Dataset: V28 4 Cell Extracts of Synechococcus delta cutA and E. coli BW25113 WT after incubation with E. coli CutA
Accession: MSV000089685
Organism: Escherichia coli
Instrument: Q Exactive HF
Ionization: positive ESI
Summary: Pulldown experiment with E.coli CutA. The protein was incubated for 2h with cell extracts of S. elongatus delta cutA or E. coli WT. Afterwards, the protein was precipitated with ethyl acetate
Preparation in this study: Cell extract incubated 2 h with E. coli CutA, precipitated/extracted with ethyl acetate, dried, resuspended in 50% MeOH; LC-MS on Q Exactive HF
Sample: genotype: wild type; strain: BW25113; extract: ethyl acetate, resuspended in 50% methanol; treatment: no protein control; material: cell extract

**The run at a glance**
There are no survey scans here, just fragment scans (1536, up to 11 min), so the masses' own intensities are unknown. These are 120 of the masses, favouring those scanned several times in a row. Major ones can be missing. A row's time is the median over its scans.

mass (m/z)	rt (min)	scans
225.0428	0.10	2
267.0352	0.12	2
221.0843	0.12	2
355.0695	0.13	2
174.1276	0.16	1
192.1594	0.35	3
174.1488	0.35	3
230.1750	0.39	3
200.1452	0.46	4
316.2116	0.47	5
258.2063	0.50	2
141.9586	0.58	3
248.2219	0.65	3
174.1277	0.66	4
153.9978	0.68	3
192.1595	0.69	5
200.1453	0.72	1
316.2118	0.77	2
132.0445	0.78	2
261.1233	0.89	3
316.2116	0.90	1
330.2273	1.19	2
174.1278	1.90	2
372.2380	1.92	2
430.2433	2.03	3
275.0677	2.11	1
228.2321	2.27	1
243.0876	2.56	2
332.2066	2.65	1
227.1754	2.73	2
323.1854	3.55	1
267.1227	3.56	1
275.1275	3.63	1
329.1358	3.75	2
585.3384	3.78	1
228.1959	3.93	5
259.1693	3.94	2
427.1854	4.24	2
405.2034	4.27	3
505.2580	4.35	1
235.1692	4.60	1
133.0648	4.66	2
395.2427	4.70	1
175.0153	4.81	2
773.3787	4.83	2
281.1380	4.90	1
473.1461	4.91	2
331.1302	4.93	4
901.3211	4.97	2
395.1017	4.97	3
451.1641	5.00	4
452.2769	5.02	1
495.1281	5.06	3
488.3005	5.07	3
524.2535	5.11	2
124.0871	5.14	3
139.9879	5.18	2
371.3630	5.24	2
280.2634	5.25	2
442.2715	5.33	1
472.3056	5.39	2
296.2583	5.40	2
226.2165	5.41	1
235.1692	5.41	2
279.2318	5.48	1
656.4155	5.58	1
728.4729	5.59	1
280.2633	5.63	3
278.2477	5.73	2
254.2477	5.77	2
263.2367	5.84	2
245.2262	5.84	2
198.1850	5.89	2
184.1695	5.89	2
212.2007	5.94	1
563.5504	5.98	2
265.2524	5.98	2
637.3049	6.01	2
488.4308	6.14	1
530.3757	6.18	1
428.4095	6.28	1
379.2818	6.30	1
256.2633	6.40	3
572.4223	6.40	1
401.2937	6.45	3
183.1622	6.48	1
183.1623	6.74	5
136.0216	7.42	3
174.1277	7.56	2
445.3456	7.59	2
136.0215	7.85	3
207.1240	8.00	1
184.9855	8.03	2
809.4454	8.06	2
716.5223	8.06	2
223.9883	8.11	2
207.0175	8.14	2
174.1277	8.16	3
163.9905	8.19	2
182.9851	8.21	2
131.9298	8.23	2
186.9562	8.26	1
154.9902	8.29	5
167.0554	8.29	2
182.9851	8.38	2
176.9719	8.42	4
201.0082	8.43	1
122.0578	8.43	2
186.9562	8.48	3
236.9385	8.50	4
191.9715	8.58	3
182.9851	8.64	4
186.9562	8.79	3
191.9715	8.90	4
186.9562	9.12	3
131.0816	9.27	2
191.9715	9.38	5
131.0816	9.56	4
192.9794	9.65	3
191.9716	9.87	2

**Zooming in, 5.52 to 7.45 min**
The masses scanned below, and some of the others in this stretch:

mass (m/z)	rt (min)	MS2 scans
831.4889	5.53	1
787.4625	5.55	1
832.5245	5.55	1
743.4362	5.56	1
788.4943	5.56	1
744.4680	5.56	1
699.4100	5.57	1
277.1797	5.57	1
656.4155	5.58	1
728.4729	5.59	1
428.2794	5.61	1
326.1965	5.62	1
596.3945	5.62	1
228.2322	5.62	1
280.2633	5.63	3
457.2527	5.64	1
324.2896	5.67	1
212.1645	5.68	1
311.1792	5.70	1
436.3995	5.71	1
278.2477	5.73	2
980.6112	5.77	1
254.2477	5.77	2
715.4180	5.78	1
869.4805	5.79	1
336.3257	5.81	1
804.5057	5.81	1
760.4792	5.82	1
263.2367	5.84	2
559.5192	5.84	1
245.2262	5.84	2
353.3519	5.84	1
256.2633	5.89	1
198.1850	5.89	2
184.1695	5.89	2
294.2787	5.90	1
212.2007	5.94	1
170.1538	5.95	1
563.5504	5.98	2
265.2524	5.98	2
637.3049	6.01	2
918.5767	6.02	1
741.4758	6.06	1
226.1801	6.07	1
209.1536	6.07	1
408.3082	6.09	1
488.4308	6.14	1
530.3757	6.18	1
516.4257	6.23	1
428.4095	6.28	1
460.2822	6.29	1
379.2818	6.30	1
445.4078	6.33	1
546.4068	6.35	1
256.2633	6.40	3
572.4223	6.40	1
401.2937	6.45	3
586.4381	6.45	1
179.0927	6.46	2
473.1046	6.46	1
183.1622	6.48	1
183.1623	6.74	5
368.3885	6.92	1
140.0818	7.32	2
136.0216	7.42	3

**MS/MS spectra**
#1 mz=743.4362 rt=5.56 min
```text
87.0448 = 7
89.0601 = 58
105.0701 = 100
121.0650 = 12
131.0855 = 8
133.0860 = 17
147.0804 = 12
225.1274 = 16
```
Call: Small ions: 147.0804 C10H11O+, 133.0860 C6H13O3+, 121.0650 C8H9O+, 105.0701 C8H9+, 89.0601 C4H9O2+. Often a marker: 133.0860 (polyethylene glycol unit), 89.0601 (polyethylene glycol unit); isomers are possible. Formula candidates: C42H63O11+ 0.76. The first would be C42H62O11 as [M+H]+.

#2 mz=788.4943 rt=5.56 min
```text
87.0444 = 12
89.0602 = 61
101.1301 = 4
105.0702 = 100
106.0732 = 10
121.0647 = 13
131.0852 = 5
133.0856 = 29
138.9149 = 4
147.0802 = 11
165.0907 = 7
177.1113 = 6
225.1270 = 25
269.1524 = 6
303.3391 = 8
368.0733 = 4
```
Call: Small ions: 121.0647 C8H9O+, 105.0702 C8H9+, 89.0602 C4H9O2+, 87.0444 C4H7O2+. Often a marker: 89.0602 (polyethylene glycol unit); isomers are possible.

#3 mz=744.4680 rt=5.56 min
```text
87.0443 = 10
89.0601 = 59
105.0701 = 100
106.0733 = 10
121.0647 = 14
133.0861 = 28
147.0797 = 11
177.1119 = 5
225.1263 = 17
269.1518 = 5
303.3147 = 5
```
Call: Small ions: 133.0861 C6H13O3+, 121.0647 C8H9O+, 105.0701 C8H9+, 89.0601 C4H9O2+, 87.0443 C4H7O2+. Often a marker: 133.0861 (polyethylene glycol unit), 89.0601 (polyethylene glycol unit); isomers are possible.

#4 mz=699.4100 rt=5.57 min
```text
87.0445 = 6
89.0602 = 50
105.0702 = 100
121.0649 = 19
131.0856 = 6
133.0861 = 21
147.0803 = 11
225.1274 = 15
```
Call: Ion formula probably C40H59O10+. This spectrum alone may not be enough to confirm it. Estimated probability 0.66.

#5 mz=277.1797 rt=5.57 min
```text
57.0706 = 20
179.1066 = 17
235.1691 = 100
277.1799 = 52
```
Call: Mass differences fit C2H2O to 235.1691. [M+H]+ of C17H24O3; a weak lead is (2,6-ditert-butyl-4-formylphenyl) acetate, CC(=O)Oc1c(C(C)(C)C)cc(C=O)cc1C(C)(C)C or something close to it. Estimated probability 0.50.
Ranked candidates for C17H24O3 [M+H]+:
  0.24 (2,6-ditert-butyl-4-formylphenyl) acetate, CC(=O)Oc1c(C(C)(C)C)cc(C=O)cc1C(C)(C)C
  0.05 (2,4-ditert-butyl-6-formylphenyl) acetate, CC(=O)Oc1c(C=O)cc(C(C)(C)C)cc1C(C)(C)C
  0.03 (3,6-ditert-butyl-2-formylphenyl) acetate, CC(=O)Oc1c(C(C)(C)C)ccc(C(C)(C)C)c1C=O
  0.03 CC(=O)OC=C1C=C(C(C)(C)C)C(=O)C(C(C)(C)C)=C1
  0.65 none of these

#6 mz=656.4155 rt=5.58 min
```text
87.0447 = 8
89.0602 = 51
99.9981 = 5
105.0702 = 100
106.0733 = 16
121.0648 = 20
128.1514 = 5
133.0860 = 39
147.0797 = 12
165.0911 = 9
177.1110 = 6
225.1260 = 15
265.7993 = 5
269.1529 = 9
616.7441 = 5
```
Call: Small ions: 133.0860 C6H13O3+, 121.0648 C8H9O+, 105.0702 C8H9+, 89.0602 C4H9O2+, 87.0447 C4H7O2+. Often a marker: 133.0860 (polyethylene glycol unit), 89.0602 (polyethylene glycol unit); isomers are possible.

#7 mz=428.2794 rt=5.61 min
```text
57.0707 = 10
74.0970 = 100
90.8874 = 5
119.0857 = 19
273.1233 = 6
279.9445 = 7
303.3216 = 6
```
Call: Small ions: 119.0857 C9H11+, 74.0970 C4H12N+. Formula candidates: C26H38NO4+ 0.68. The first would be C26H37NO4 as [M+H]+.

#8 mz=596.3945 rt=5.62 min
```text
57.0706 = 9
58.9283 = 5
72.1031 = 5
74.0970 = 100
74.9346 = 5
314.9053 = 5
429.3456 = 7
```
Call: Small ions: 74.0970 C4H12N+. Formula candidates: C36H54NO6+ 0.30.

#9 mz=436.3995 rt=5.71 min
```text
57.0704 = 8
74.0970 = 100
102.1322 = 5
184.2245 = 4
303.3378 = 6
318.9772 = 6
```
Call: Small ions: 74.0970 C4H12N+, 57.0704 C4H9+.

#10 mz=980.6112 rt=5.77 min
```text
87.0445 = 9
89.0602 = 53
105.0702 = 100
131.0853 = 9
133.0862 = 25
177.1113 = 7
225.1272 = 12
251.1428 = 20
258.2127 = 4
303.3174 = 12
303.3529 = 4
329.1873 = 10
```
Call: Small ions: 133.0862 C6H13O3+, 131.0853 C10H11+, 105.0702 C8H9+, 89.0602 C4H9O2+, 87.0445 C4H7O2+. Often a marker: 133.0862 (polyethylene glycol unit), 89.0602 (polyethylene glycol unit); isomers are possible.

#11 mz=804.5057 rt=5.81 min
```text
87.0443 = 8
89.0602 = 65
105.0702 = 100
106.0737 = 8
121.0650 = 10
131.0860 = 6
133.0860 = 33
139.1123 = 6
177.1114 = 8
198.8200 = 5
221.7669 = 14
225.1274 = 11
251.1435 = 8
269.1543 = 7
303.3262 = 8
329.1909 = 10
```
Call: Small ions: 133.0860 C6H13O3+, 121.0650 C8H9O+, 105.0702 C8H9+, 89.0602 C4H9O2+, 87.0443 C4H7O2+. Often a marker: 133.0860 (polyethylene glycol unit), 89.0602 (polyethylene glycol unit); isomers are possible.

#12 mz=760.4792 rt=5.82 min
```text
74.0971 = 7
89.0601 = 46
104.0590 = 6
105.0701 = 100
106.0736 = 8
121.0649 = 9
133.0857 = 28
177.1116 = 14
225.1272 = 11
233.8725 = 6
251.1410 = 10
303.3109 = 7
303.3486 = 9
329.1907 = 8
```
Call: Small ions: 133.0857 C6H13O3+, 121.0649 C8H9O+, 105.0701 C8H9+, 89.0601 C4H9O2+. Often a marker: 133.0857 (polyethylene glycol unit), 89.0601 (polyethylene glycol unit); isomers are possible.

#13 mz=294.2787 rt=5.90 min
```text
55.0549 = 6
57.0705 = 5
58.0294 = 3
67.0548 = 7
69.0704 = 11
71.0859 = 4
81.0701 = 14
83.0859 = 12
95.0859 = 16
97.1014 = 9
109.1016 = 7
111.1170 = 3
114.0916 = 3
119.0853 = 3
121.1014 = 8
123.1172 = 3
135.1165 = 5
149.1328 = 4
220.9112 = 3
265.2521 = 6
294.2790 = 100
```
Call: Likely formula C19H35NO ([M+H]+, ion C19H36NO+). A better scan would help confirm this. Estimated probability 0.70.
Ranked candidates for C19H35NO [M+H]+:
  0.24 hydroxy perhexiline, OC1CCC(C(CC2CCCCN2)C2CCCCC2)CC1
  0.76 none of these

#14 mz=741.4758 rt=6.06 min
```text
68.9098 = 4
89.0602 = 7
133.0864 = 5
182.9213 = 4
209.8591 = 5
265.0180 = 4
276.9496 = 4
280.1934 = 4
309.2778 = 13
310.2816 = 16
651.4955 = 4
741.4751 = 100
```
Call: Small ions: 133.0864 C6H13O3+, 89.0602 C4H9O2+. Often a marker: 133.0864 (polyethylene glycol unit), 89.0602 (polyethylene glycol unit); isomers are possible.

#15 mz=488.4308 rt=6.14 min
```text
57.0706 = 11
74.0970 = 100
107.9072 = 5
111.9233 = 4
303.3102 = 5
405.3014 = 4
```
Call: Ion formula probably C28H58NO5+. Estimated probability 0.88.

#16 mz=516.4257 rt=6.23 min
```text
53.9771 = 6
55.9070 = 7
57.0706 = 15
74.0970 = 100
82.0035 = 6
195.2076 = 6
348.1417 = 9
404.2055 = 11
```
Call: Small ions: 74.0970 C4H12N+. Formula candidates: C29H58NO6+ 0.44.

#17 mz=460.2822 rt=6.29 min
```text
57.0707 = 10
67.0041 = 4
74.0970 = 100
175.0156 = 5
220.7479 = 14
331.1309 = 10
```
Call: Small ions: 74.0970 C4H12N+. Formula candidates: C23H43NO6P+ 0.34.

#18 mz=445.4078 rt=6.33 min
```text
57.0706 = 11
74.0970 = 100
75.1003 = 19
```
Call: Ion formula probably C26H54NO4+. The selected precursor is its M+1 isotope peak. Estimated probability 0.63.

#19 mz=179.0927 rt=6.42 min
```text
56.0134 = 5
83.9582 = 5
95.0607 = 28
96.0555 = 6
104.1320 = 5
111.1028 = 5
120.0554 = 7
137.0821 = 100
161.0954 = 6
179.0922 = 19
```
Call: Mass differences fit C2H2O to 137.0821. Likely formula C8H10N4O ([M+H]+, ion C8H11N4O+). Estimated probability 0.89.

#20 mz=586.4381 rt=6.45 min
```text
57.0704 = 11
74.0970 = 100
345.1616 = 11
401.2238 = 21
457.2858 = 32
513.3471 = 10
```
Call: Small ions: 74.0970 C4H12N+, 57.0704 C4H9+.

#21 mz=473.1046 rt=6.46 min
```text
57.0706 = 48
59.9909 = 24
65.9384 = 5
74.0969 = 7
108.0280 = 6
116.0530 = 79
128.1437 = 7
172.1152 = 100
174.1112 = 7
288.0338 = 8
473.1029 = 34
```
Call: Small ions: 128.1437 C8H18N+, 74.0969 C4H12N+.

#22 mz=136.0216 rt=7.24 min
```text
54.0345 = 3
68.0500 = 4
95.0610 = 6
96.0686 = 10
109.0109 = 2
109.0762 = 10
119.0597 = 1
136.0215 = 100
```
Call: Mass differences fit HCN to 109.0109. Ion formula probably C7H6NS+.

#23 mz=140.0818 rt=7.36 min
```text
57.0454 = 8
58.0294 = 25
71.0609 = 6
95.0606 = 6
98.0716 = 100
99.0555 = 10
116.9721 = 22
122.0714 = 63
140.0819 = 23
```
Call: Mass differences fit H2O to 122.0714, C2H2O to 98.0716. Likely formula C6H9N3O ([M+H]+, ion C6H10N3O+). Estimated probability 0.83.

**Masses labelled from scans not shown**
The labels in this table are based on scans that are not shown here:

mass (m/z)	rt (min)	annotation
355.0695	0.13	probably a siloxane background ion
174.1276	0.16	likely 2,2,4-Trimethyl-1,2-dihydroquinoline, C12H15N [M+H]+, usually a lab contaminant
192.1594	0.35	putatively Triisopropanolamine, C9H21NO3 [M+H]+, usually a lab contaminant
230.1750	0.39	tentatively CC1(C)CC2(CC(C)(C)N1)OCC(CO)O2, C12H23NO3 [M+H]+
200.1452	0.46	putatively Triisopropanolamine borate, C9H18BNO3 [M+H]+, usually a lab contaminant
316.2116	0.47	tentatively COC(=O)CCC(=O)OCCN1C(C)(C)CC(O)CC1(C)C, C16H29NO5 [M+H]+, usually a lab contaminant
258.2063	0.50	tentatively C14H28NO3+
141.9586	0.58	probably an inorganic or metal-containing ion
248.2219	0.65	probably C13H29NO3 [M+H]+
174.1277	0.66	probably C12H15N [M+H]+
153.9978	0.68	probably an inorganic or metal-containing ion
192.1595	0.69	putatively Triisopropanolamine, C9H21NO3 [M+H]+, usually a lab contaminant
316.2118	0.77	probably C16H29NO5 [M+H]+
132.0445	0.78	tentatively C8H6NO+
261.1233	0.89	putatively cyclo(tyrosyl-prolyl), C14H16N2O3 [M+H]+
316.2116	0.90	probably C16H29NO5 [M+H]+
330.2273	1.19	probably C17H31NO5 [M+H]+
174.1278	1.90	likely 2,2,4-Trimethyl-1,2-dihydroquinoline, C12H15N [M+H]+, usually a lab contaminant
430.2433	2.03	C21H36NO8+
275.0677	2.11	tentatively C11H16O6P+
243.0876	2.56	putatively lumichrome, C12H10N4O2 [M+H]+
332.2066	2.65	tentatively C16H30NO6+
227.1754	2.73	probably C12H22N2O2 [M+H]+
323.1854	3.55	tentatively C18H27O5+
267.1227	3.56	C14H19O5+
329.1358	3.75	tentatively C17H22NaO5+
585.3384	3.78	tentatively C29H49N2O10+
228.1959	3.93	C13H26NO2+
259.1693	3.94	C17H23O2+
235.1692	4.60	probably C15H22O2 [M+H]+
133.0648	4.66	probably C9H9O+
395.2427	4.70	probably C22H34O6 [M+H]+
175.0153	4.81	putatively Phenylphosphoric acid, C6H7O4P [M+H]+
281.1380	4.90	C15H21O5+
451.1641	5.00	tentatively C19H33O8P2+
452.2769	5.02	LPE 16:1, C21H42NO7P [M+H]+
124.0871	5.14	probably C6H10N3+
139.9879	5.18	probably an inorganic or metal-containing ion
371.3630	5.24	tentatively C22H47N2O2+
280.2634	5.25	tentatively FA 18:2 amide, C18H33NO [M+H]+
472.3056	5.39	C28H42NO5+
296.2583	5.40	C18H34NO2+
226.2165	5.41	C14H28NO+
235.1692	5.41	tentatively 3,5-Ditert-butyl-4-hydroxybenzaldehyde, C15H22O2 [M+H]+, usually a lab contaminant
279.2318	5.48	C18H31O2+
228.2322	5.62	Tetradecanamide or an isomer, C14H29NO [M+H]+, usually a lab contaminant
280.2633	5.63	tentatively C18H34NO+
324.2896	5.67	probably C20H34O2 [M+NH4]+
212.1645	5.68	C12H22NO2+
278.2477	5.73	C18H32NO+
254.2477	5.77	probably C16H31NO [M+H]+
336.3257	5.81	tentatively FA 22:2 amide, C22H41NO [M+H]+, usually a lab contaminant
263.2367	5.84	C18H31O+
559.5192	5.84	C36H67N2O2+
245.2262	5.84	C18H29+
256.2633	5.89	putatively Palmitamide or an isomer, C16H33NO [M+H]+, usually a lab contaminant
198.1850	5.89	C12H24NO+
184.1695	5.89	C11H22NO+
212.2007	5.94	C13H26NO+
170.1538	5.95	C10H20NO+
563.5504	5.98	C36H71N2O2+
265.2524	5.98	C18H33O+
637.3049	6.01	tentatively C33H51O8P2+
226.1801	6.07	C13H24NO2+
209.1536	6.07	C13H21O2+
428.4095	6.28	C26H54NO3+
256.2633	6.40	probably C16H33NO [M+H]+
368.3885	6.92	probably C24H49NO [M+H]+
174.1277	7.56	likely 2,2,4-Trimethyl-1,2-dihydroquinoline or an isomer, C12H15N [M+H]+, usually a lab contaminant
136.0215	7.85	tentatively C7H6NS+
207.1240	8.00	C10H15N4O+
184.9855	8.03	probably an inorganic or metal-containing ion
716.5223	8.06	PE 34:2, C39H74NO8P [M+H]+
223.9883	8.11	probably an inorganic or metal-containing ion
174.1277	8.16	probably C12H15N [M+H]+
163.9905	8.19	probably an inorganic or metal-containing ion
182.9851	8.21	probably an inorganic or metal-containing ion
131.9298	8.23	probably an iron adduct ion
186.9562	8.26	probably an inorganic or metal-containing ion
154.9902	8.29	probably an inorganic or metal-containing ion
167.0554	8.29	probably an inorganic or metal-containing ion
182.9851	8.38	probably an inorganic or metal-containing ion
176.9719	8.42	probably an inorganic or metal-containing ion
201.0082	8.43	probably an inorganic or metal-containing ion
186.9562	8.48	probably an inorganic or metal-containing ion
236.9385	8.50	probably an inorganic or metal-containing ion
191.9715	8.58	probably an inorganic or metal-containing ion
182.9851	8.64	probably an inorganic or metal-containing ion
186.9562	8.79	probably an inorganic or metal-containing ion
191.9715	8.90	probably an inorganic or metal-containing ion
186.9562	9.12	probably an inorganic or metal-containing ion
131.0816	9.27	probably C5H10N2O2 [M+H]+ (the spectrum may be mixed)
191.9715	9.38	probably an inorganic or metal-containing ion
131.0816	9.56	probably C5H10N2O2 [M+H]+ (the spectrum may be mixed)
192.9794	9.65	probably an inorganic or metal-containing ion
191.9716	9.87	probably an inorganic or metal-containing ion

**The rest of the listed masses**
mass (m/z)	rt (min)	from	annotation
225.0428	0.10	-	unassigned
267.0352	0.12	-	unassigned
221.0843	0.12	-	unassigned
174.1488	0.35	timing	probably [M+H-H2O]+ of the molecule that gives 192.1594 (putatively Triisopropanolamine), usually a lab contaminant
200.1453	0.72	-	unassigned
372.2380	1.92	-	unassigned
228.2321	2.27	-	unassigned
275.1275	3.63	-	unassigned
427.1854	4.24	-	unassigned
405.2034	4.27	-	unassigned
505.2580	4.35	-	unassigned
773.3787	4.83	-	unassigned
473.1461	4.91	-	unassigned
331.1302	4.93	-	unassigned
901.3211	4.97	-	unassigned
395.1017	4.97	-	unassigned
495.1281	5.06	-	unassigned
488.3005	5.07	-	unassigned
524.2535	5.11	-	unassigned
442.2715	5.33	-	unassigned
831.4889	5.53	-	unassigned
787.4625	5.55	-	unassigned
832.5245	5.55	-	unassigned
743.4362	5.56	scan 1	unassigned
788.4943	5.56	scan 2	unassigned
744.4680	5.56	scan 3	unassigned
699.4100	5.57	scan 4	tentatively C40H59O10+
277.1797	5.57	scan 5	tentatively (2,6-ditert-butyl-4-formylphenyl) acetate or an isomer, C17H24O3 [M+H]+, usually a lab contaminant
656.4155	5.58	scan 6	unassigned
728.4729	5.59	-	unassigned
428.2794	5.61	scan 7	unassigned
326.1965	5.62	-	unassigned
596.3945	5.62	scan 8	unassigned
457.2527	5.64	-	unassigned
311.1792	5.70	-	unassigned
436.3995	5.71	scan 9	unassigned
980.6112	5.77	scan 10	unassigned
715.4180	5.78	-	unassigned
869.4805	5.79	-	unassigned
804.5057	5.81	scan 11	unassigned
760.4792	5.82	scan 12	unassigned
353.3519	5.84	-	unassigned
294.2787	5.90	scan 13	probably C19H35NO [M+H]+
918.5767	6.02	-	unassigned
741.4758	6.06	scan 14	unassigned
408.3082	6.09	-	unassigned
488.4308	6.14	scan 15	tentatively C28H58NO5+
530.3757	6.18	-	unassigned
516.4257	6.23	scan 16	unassigned
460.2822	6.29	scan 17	unassigned
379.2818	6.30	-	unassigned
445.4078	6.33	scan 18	perhaps an isotope peak of C26H54NO4+
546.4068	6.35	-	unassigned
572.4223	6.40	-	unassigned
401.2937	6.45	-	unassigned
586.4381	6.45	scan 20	unassigned
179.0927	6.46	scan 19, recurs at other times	probably C8H10N4O [M+H]+ (perhaps background, or a peak's tail)
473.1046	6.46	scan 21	unassigned
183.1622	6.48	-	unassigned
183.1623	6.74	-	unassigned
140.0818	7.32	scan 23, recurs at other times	probably C6H9N3O [M+H]+ (perhaps background, or a peak's tail)
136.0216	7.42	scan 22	tentatively C7H6NS+
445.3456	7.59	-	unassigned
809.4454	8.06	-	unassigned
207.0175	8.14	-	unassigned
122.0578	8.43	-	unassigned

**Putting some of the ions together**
- At 0.35 min, 2 masses probably come from one molecule, putatively Triisopropanolamine (C9H21NO3), usually a lab contaminant: 192.1594 [M+H]+ and 174.1488 [M+H-H2O]+.